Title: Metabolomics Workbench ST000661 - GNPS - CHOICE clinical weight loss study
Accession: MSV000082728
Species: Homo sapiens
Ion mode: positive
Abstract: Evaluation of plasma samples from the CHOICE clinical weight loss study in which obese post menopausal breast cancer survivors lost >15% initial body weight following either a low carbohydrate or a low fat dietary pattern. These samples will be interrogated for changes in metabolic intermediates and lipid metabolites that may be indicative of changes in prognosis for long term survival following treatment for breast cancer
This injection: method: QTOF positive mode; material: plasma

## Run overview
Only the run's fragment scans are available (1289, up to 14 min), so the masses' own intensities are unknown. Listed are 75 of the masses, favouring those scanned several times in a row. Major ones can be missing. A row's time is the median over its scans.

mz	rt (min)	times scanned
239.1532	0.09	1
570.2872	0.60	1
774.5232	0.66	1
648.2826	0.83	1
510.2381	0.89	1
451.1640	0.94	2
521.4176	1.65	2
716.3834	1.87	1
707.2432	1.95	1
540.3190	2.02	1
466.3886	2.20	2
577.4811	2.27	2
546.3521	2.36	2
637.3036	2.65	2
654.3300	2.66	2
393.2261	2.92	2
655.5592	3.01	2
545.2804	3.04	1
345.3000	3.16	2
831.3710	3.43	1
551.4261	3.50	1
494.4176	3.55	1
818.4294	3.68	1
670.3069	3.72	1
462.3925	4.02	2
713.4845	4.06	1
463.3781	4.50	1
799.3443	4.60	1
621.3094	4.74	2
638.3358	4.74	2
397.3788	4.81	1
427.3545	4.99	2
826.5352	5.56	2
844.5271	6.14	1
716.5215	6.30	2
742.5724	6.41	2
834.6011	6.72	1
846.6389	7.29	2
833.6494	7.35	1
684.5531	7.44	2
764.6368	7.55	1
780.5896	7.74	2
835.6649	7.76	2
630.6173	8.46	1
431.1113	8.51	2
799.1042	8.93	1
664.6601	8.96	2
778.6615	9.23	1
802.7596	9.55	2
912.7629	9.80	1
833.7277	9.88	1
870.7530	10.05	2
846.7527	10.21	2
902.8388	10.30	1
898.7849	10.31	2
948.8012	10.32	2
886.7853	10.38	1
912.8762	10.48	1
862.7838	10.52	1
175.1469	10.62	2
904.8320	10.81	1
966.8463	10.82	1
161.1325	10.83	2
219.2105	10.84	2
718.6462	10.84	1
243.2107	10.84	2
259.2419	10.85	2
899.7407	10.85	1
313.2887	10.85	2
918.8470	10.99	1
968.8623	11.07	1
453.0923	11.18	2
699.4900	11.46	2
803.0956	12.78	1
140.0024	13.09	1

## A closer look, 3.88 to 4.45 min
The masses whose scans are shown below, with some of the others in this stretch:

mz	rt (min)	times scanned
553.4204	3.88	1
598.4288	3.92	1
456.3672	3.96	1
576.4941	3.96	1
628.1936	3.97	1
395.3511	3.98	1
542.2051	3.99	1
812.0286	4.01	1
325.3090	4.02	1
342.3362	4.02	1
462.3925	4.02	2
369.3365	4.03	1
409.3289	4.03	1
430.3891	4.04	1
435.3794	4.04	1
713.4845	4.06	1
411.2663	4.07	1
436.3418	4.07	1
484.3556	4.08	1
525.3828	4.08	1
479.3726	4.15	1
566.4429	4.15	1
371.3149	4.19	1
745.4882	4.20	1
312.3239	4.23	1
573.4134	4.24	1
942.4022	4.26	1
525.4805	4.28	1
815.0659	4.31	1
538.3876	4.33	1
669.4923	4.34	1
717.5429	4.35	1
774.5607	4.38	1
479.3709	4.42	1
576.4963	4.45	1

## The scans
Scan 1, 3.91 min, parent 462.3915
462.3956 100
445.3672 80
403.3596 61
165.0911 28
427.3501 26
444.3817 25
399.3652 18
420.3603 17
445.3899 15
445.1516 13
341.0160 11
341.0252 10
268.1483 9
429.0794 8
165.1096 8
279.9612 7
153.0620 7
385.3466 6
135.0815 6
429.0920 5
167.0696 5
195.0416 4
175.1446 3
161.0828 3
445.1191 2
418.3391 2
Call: Composition C29H52NO3+; not identified further. A better scan would help confirm this. Estimated probability 0.93.
Peaks: 462.3956 C29H52NO3+ precursor | 445.3672 C29H49O3+ loss of NH3 | 420.3603 C27H48O3+• | 403.3596 C27H47O2+ loss of C2H5NO | 399.3652 C28H47O+ loss of CH5NO2 | 385.3466 C27H45O+ loss of C2H7NO2 | 165.0911 C10H13O2+ | 135.0815 C9H11O+

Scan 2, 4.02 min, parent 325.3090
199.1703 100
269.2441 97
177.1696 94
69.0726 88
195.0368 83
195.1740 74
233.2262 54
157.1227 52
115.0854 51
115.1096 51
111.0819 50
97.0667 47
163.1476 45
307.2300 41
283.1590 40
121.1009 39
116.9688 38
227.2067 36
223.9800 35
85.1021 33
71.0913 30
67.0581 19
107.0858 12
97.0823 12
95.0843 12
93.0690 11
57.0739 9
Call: By mass alone: 157.1227 C9H17O2+, 121.1009 C9H13+, 107.0858 C8H11+, 85.1021 C6H13+.

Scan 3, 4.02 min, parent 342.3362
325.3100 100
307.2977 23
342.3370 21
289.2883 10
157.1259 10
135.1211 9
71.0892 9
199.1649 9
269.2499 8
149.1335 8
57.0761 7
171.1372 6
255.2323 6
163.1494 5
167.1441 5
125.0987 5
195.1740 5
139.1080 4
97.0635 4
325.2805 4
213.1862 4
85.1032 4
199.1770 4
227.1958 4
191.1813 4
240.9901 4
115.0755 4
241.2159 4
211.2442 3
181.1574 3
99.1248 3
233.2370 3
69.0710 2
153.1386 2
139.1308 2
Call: Composition C21H44NO2+; not identified further. A better scan would help confirm this. Estimated probability 0.97.
Peaks: 342.3370 C21H44NO2+ precursor | 325.3100 C21H41O2+ loss of NH3 | 289.2883 C21H37+ loss of 2 H2O + NH3 | 255.2323 C16H31O2+ loss of C5H13N | 213.1862 C13H25O2+ | 167.1441 C11H19O+ | 163.1494 C12H19+ | 149.1335 C11H17+
Ranked candidates for C21H40O2 [M+NH4]+: 0.09 10-[(1R,2S)-2-octylcyclopropyl]decanoic acid, CCCCCCCCC1CC1CCCCCCCCCC(=O)O | 0.91 not listed

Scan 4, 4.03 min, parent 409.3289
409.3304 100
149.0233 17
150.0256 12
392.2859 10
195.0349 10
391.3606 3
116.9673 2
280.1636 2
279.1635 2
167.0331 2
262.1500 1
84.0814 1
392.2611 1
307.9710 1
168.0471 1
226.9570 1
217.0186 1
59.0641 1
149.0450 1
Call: Tentative composition C23H46NaO4+. This ion alone may not settle the call.

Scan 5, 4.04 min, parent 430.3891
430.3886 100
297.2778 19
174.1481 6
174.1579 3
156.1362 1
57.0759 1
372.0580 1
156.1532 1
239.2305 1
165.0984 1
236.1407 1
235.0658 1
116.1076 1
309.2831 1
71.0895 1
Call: Composition C25H52NO4+; not identified further. A better scan would help confirm this.

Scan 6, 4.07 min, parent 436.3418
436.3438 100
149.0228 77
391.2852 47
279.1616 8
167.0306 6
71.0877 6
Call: Likely formula C26H42O4 ([M+NH4]+, ion C26H46NO4+). Estimated probability 0.94. Class: Benzene and substituted derivatives.
Peaks: 436.3438 C26H46NO4+ precursor | 391.2852 C24H39O4+ loss of C2H7N | 149.0228 C8H5O3+

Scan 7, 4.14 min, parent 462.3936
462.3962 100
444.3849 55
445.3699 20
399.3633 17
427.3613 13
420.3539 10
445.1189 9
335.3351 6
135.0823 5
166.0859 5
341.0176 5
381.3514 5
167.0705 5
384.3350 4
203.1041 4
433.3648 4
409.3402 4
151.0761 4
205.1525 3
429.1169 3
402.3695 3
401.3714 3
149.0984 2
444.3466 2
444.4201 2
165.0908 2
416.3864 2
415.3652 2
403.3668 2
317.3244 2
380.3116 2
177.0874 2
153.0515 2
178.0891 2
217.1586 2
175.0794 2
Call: Composition C29H52NO3+; not identified further. A better scan would help confirm this. Estimated probability 0.94.
Peaks: 462.3962 C29H52NO3+ precursor | 445.3699 C29H49O3+ loss of NH3 | 444.3849 C29H50NO2+ loss of H2O | 399.3633 C28H47O+ loss of CH5NO2 | 381.3514 C28H45+ | 167.0705 C9H11O3+ | 166.0859 C9H12NO2+ | 151.0761 C9H11O2+

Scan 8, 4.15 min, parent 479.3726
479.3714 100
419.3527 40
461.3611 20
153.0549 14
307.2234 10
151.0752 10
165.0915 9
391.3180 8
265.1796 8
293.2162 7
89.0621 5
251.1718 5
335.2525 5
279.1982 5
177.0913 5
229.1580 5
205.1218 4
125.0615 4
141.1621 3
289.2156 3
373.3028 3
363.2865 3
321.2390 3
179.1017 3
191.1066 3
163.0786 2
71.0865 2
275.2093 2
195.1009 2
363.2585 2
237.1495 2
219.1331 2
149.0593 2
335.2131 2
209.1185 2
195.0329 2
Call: Likely formula C29H50O5 ([M+H]+, ion C29H51O5+). Estimated probability 0.82.
Peaks: 479.3714 C29H51O5+ precursor | 461.3611 C29H49O4+ loss of H2O | 419.3527 C27H47O3+ loss of C2H4O2 | 289.2156 C19H29O2+ | 265.1796 C16H25O3+ | 237.1495 C14H21O3+ | 229.1580 C16H21O+ | 209.1185 C12H17O3+ | 205.1218 C13H17O2+ | 191.1066 C12H15O2+ | 177.0913 C11H13O2+ | 165.0915 C10H13O2+ | 153.0549 C8H9O3+ | 151.0752 C9H11O2+ | 149.0593 C9H9O2+ | 71.0865 C5H11+

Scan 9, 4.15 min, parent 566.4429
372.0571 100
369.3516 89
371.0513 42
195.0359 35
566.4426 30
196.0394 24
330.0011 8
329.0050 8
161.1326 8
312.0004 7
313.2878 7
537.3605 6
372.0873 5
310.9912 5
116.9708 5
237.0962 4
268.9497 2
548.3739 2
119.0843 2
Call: Tentative composition C33H60NO6+. A better scan would help confirm this. Some main peaks are unassigned, so the spectrum may be mixed.

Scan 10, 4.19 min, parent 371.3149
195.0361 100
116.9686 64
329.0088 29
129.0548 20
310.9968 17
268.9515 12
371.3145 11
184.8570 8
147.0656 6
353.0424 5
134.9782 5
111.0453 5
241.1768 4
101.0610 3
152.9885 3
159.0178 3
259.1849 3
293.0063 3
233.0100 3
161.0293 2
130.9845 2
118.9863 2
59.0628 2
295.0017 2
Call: Composition C22H43O4+; not identified further. A better scan would help confirm this. Some main peaks are unassigned, so the spectrum may be mixed.

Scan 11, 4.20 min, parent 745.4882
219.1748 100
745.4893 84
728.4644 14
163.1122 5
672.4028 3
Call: [M+NH4]+ of C44H61N3O6; best candidate, uncertain: CC(C)(C)c1cc(Cn2c(=O)n(Cc3cc(C(C)(C)C)c(O)c(C(C)(C)C)c3)c(=O)n(Cc3cc(C(C)(C)C)c(O)c(C(C)(C)C)c3)c2=O)ccc1O. Estimated probability 0.67. Class: Benzene and substituted derivatives.
Peaks: 745.4893 C44H65N4O6+ precursor | 728.4644 C44H62N3O6+ loss of NH3 | 219.1748 C15H23O+ | 163.1122 C11H15O+
Ranked candidates for C44H61N3O6 [M+NH4]+: 0.67 CC(C)(C)c1cc(Cn2c(=O)n(Cc3cc(C(C)(C)C)c(O)c(C(C)(C)C)c3)c(=O)n(Cc3cc(C(C)(C)C)c(O)c(C(C)(C)C)c3)c2=O)ccc1O | 0.33 not listed

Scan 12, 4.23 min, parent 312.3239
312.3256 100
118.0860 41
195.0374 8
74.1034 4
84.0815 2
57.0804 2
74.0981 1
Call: By mass alone: 84.0815 C5H10N+.

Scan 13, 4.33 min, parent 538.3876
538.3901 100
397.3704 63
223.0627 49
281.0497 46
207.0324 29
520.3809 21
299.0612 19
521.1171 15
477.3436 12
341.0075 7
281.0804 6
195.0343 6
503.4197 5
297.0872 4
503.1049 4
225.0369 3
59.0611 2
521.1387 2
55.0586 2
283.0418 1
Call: Fragments are those of a lysophosphatidylethanolamine. Mass fits LPE 22:0, C27H56NO7P, as [M+H]+.
Peaks: 538.3901 C27H57NO7P+ precursor | 397.3704 C25H49O3+

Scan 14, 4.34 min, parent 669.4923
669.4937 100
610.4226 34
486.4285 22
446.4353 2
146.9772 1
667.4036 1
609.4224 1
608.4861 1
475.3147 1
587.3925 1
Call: A weak lead: SM 30:1;O2, C35H71N2O6P, [M+Na]+. Estimated probability 0.53.
Peaks: 669.4937 C35H71N2NaO6P+ precursor | 610.4226 C32H62NNaO6P+ loss of C3H9N | 486.4285 C30H57NNaO2+

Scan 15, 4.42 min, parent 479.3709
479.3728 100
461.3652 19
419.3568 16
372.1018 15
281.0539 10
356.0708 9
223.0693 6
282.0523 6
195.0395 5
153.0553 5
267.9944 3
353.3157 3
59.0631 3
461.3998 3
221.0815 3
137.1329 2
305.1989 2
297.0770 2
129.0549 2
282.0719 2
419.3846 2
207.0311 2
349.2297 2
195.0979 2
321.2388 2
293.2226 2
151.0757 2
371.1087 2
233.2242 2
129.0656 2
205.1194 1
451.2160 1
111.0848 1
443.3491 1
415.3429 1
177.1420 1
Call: Tentative composition C29H51O5+. A better scan would help confirm this.

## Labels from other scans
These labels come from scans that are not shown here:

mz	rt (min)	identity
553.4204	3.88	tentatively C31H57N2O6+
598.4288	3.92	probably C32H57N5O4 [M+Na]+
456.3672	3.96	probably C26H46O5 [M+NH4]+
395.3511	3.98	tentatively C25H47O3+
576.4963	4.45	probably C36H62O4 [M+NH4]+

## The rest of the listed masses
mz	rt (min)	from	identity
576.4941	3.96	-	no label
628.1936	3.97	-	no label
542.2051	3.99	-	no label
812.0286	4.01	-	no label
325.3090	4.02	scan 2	no label
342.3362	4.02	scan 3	probably C21H44NO2+
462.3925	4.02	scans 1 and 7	probably C29H52NO3+
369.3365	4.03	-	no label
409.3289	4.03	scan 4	tentatively C23H46NaO4+
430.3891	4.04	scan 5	probably C25H52NO4+
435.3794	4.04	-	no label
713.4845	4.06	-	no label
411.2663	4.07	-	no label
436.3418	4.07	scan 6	probably C26H42O4 [M+NH4]+
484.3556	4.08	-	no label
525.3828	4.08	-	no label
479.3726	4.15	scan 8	probably C29H50O5 [M+H]+
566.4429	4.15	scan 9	tentatively C33H60NO6+ (the spectrum may be mixed)
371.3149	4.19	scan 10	probably C22H43O4+ (the spectrum may be mixed)
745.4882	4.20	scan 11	tentatively CC(C)(C)c1cc(Cn2c(=O)n(Cc3cc(C(C)(C)C)c(O)c(C(C)(C)C)c3)c(=O)n(Cc3cc(C(C)(C)C)c(O)c(C(C)(C)C)c3)c2=O)ccc1O, C44H61N3O6 [M+NH4]+, usually a lab contaminant
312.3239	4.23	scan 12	no label
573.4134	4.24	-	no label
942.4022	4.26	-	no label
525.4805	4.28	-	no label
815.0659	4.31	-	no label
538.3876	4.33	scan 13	LPE 22:0, C27H56NO7P [M+H]+
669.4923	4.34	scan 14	tentatively SM 30:1;O2, C35H71N2O6P [M+Na]+
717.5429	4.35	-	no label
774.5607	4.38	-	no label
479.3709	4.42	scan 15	tentatively C29H51O5+